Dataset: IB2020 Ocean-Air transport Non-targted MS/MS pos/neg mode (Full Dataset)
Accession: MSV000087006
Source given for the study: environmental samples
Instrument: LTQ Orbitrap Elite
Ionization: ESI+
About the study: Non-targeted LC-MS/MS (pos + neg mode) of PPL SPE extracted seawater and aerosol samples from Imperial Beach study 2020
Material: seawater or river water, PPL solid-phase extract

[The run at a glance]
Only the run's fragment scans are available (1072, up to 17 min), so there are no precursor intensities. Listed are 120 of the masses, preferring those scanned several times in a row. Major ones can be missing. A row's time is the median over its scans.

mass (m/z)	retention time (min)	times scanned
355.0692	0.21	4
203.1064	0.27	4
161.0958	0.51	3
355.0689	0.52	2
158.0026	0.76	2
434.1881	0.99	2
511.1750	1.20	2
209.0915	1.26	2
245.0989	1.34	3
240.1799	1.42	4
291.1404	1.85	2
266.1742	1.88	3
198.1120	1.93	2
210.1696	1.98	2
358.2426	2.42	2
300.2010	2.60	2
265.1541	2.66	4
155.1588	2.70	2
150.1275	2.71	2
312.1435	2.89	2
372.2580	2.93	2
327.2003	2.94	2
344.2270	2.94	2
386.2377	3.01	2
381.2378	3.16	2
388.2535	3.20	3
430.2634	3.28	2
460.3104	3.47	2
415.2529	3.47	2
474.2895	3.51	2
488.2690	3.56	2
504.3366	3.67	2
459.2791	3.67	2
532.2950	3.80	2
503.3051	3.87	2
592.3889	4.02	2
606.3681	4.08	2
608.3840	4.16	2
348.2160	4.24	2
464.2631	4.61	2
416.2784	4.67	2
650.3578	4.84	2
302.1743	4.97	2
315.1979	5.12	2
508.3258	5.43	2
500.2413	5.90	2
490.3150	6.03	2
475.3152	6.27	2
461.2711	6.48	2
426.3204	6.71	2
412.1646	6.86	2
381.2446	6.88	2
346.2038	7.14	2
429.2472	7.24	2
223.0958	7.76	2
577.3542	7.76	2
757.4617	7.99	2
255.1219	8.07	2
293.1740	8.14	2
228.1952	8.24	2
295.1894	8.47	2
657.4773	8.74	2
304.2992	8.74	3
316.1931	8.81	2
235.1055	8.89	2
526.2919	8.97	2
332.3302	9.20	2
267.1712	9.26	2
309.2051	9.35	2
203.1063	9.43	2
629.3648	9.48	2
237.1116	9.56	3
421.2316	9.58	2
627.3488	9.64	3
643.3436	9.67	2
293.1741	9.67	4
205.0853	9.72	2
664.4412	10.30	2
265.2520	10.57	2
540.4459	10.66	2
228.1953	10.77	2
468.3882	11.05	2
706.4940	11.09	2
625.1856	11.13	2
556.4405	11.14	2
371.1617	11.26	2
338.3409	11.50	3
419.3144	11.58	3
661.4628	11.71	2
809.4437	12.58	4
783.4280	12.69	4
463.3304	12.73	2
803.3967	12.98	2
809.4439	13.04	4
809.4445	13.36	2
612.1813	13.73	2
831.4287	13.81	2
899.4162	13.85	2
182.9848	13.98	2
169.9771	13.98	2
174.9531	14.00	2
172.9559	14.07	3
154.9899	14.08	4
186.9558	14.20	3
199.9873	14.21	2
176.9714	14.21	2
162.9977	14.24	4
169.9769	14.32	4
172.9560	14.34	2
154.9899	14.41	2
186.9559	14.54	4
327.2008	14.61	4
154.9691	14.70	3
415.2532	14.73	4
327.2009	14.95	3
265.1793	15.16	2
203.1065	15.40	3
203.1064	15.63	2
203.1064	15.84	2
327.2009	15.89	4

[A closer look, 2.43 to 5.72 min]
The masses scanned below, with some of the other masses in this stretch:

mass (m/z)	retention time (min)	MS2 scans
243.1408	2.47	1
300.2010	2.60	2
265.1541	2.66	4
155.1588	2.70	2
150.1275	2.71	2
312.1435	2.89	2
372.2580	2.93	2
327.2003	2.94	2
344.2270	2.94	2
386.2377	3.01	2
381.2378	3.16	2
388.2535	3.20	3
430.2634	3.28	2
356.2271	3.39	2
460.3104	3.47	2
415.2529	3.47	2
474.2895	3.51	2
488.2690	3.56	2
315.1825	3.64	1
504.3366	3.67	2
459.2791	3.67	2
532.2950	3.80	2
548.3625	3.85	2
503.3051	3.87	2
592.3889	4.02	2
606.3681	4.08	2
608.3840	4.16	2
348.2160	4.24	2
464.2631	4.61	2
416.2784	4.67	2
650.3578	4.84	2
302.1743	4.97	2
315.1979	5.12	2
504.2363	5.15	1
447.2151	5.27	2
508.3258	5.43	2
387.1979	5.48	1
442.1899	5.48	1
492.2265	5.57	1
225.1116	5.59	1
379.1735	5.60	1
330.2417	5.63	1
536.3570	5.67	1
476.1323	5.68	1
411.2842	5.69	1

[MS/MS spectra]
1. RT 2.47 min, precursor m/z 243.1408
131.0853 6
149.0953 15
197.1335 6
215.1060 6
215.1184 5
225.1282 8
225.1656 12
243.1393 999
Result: Ion formula probably C13H23O2S+.

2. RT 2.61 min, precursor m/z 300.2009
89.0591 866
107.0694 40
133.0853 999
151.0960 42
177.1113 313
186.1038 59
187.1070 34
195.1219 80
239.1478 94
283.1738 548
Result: Hexaethylene glycol, OCCOCCOCCOCCOCCOCCO; C12H26O7, [M+NH4]+. No standard was run.
Peak assignments:
- 283.1738 C12H27O7+ loss of NH3
- 239.1478 C10H23O6+ loss of C2H7NO
- 195.1219 C8H19O5+
- 151.0960 C6H15O4+
- 133.0853 C6H13O3+
- 89.0591 C4H9O2+
Ranked candidates for C12H26O7 [M+NH4]+:
- Hexaethylene glycol, OCCOCCOCCOCCOCCOCCO 94%
- something else 6%

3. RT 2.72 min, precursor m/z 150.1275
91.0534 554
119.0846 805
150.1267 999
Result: Ion formula C10H16N+; adduct and structure open. Class: Benzene and substituted derivatives.
Peak assignments:
- 150.1267 C10H16N+ (precursor)
- 119.0846 C9H11+ loss of CH5N
- 91.0534 C7H7+ loss of C3H9N

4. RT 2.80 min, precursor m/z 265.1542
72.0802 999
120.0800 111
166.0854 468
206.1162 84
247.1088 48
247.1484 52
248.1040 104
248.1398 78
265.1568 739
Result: [M+H]+, C14H20N2O3, CC(C)C(N)C(=O)NC(Cc1ccccc1)C(=O)O, Valylphenylalanine [level 2] Regioisomers cannot be ruled out by MS2. Belongs to Carboxylic acids and derivatives.
Peak assignments:
- 166.0854 C9H12NO2+ loss of C5H9NO
- 120.0800 C8H10N+ phenylalanine immonium
- 72.0802 C4H10N+ valine immonium

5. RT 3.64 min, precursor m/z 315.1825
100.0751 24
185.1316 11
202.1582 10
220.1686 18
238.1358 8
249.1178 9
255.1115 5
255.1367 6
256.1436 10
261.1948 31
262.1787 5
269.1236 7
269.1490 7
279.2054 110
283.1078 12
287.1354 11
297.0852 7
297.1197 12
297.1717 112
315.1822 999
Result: Precursor loses H2O to 297.1717, HCl to 279.2054. By mass alone: 100.0751 C5H10NO+. Tentative formulas, best first: C16H28ClN2O2+ 0.18. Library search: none.

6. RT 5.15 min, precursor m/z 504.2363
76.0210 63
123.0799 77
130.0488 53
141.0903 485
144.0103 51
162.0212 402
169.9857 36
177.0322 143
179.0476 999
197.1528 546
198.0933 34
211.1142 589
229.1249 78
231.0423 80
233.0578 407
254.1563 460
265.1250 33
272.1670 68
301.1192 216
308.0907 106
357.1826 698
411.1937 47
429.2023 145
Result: C22H38N3O8S+; most likely C22H37N3O8S as [M+H]+. No structure assigned.
Peak assignments:
- 429.2023 C20H33N2O6S+ loss of C2H5NO2
- 357.1826 C17H29N2O4S+
- 301.1192 C13H21N2O4S+
- 272.1670 C14H26NO2S+
- 254.1563 C14H24NOS+
- 229.1249 C12H21O2S+
- 211.1142 C12H19OS+
- 197.1528 C12H21O2+
- 162.0212 C5H8NO3S+
- 144.0103 C5H6NO2S+
- 141.0903 C8H13O2+
- 130.0488 C5H8NO3+
- 123.0799 C8H11O+
- 76.0210 C2H6NS+

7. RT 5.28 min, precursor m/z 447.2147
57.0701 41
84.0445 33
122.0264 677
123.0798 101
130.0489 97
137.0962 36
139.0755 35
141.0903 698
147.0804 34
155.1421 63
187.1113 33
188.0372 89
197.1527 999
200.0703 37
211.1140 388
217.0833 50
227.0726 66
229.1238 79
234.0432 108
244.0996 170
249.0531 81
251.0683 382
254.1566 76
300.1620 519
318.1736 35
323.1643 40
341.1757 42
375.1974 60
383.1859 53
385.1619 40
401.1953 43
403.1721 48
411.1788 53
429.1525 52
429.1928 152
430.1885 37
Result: Ion formula probably C20H35N2O7S+.
Peak assignments:
- 341.1757 C18H29O4S+
- 254.1566 C14H24NOS+
- 251.0683 C8H15N2O5S+
- 249.0531 C8H13N2O5S+
- 244.0996 C11H18NO3S+
- 229.1238 C12H21O2S+
- 227.0726 C11H15O3S+
- 211.1140 C12H19OS+
- 197.1527 C12H21O2+
- 188.0372 C7H10NO3S+
- 155.1421 C10H19O+
- 141.0903 C8H13O2+
- 130.0489 C5H8NO3+
- 123.0798 C8H11O+
- 122.0264 C3H8NO2S+
- 57.0701 C4H9+

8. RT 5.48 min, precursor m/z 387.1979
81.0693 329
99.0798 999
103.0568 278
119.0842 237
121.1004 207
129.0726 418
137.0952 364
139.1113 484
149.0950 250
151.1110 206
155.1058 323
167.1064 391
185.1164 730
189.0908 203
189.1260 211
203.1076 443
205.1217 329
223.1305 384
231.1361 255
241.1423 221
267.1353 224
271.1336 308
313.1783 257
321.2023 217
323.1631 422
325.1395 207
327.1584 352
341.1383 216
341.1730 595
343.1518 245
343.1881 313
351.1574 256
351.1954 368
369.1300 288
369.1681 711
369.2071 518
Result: By mass alone: 155.1058 C9H15O2+, 151.1110 C10H15O+, 149.0950 C10H13O+, 139.1113 C9H15O+, 137.0952 C9H13O+, 121.1004 C9H13+, 99.0798 C6H11O+, 81.0693 C6H9+. No confident formula. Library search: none.

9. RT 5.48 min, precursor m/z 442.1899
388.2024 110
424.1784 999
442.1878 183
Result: Precursor loses H2O to 424.1784. Tentative formulas, best first: C23H34Cl2NO3+ 0.11. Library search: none.

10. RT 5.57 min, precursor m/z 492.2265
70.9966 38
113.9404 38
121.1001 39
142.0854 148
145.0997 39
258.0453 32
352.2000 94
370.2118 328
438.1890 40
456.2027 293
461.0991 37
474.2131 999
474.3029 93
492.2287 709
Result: Precursor loses H2O to 474.2131, 2 H2O to 456.2027. By mass alone: 142.0854 C7H12NO2+. No confident formula. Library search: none.

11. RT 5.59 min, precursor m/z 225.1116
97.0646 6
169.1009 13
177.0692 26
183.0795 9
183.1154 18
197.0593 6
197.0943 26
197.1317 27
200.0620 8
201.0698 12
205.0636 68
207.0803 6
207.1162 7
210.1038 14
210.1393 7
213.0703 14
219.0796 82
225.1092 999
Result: Ion formula C12H17O4+; adduct and structure open. This scan alone may not settle the call.

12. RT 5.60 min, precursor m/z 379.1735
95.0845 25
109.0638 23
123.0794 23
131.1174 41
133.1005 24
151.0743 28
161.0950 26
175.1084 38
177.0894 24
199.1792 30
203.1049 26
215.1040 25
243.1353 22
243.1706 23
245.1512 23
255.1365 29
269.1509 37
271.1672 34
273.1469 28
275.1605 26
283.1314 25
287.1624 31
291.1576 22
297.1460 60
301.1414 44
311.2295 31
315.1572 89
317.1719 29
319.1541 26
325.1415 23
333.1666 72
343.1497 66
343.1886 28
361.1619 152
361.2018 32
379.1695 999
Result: Precursor loses H2O to 361.1619, CH2O2 to 333.1666, 3 H2O to 325.1415, CH2O2 + H2O to 315.1572. Tentative formulas, best first: C20H27O7+ 0.75. The first would be C20H26O7 as [M+H]+. Assuming C20H27O7+: fragments: 361.1619 C20H25O6+, 333.1666 C19H25O5+, 325.1415 C20H21O4+, 317.1719 C19H25O4+, 315.1572 C19H23O4+, 301.1414 C18H21O4+, 297.1460 C19H21O3+, 291.1576 C17H23O4+, 287.1624 C18H23O3+, 283.1314 C18H19O3+, 273.1469 C17H21O3+, 271.1672 C18H23O2+, 255.1365 C17H19O2+, 245.1512 C16H21O2+, 203.1049 C13H15O2+, 177.0894 C11H13O2+, 161.0950 C11H13O+, 151.0743 C9H11O2+, 133.1005 C10H13+, 123.0794 C8H11O+, 109.0638 C7H9O+, 95.0845 C7H11+. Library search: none.

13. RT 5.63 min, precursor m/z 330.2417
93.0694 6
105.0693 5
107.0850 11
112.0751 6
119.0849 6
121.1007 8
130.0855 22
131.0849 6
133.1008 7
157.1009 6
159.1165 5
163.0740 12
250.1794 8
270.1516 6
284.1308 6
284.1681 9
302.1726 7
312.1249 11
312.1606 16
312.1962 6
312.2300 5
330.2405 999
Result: Ion formula probably C21H32NO2+.
Peak assignments:
- 330.2405 C21H32NO2+ (precursor)
- 312.2300 C21H30NO+ loss of H2O
- 250.1794 C15H24NO2+ loss of C6H8
- 163.0740 C10H11O2+
- 159.1165 C12H15+
- 157.1009 C12H13+
- 133.1008 C10H13+
- 131.0849 C10H11+
- 130.0855 C6H12NO2+
- 121.1007 C9H13+
- 119.0849 C9H11+
- 112.0751 C6H10NO+
- 107.0850 C8H11+
- 105.0693 C8H9+
- 93.0694 C7H9+

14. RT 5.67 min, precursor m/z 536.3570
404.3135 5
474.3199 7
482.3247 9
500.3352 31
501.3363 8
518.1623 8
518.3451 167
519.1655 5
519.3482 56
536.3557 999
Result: Ion formula probably C30H50NO7+.
Peak assignments:
- 536.3557 C30H50NO7+ (precursor)
- 518.3451 C30H48NO6+ loss of H2O
- 500.3352 C30H46NO5+ loss of 2 H2O
- 482.3247 C30H44NO4+ loss of 3 H2O

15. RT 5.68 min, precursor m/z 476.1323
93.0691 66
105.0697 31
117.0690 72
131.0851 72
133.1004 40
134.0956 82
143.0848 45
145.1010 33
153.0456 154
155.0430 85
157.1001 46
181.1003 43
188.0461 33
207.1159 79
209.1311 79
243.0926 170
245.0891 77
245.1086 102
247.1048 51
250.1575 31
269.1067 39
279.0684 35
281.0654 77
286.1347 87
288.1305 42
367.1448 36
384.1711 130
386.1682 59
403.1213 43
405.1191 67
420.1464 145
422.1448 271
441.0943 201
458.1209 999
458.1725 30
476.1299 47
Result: Precursor loses H2O to 458.1209, H2O + NH3 to 441.0943. By mass alone: 134.0956 C9H12N+, 131.0851 C10H11+, 117.0690 C9H9+, 93.0691 C7H9+. No confident formula. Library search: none.

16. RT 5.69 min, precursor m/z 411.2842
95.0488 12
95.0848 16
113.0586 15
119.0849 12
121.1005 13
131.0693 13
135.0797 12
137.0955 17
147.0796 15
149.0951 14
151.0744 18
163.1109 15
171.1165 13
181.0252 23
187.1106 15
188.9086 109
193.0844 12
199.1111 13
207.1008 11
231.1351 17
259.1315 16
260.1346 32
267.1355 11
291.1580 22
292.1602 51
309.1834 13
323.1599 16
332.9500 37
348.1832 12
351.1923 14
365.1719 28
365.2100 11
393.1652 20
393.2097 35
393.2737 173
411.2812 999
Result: Ion formula C22H39N2O5+; adduct and structure open. This scan alone may not settle the call.

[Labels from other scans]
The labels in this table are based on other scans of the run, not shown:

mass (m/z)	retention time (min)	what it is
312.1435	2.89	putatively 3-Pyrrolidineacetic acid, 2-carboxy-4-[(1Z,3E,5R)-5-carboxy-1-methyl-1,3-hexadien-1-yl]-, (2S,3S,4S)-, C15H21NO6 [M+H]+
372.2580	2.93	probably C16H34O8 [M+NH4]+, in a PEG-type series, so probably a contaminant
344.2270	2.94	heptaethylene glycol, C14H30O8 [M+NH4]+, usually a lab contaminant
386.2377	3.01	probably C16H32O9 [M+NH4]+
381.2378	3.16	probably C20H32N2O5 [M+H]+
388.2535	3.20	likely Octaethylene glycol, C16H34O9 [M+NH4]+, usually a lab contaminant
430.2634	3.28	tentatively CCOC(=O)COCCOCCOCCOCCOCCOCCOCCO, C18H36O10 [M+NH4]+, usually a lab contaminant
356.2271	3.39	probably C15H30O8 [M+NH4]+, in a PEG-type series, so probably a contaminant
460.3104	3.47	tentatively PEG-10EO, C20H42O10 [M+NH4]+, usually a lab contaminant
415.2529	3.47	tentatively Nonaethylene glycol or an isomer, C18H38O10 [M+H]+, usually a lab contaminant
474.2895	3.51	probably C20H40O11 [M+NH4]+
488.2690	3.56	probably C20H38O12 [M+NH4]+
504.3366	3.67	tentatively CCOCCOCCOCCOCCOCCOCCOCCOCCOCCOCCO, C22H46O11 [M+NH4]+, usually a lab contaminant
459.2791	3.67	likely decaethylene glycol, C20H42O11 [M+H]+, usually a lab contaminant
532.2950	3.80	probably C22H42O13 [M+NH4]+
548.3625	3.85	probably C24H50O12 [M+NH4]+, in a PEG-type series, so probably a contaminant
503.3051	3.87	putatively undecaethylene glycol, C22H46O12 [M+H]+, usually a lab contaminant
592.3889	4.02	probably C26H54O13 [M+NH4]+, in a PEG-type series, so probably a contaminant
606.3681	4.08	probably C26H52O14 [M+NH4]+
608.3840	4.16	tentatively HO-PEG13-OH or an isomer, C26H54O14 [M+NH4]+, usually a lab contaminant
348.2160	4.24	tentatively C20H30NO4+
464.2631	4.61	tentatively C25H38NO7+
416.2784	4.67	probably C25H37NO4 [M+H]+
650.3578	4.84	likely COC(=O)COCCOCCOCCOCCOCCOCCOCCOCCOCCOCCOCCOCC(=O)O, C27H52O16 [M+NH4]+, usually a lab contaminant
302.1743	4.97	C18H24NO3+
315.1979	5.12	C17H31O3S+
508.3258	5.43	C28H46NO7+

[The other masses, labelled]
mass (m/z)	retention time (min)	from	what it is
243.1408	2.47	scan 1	tentatively C13H23O2S+
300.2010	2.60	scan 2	Hexaethylene glycol, C12H26O7 [M+NH4]+, usually a lab contaminant
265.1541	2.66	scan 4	putatively Valylphenylalanine, C14H20N2O3 [M+H]+
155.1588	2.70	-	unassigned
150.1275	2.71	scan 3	C10H16N+
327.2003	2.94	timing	probably [M+H]+ of the molecule that gives 344.2270 (heptaethylene glycol), usually a lab contaminant
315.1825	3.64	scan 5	unassigned
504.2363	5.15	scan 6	probably C22H37N3O8S [M+H]+
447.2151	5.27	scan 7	tentatively C20H35N2O7S+
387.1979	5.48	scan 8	unassigned
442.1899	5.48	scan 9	unassigned
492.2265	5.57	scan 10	unassigned
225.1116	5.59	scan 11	probably C12H17O4+
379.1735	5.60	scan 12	unassigned
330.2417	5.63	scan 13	tentatively C21H32NO2+
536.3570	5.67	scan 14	tentatively C30H50NO7+
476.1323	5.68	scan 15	unassigned
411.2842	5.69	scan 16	probably C22H39N2O5+

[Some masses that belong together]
- At 2.94 min, 2 masses probably come from one molecule, heptaethylene glycol (C14H30O8), usually a lab contaminant: 344.2270 [M+NH4]+ and 327.2003 [M+H]+.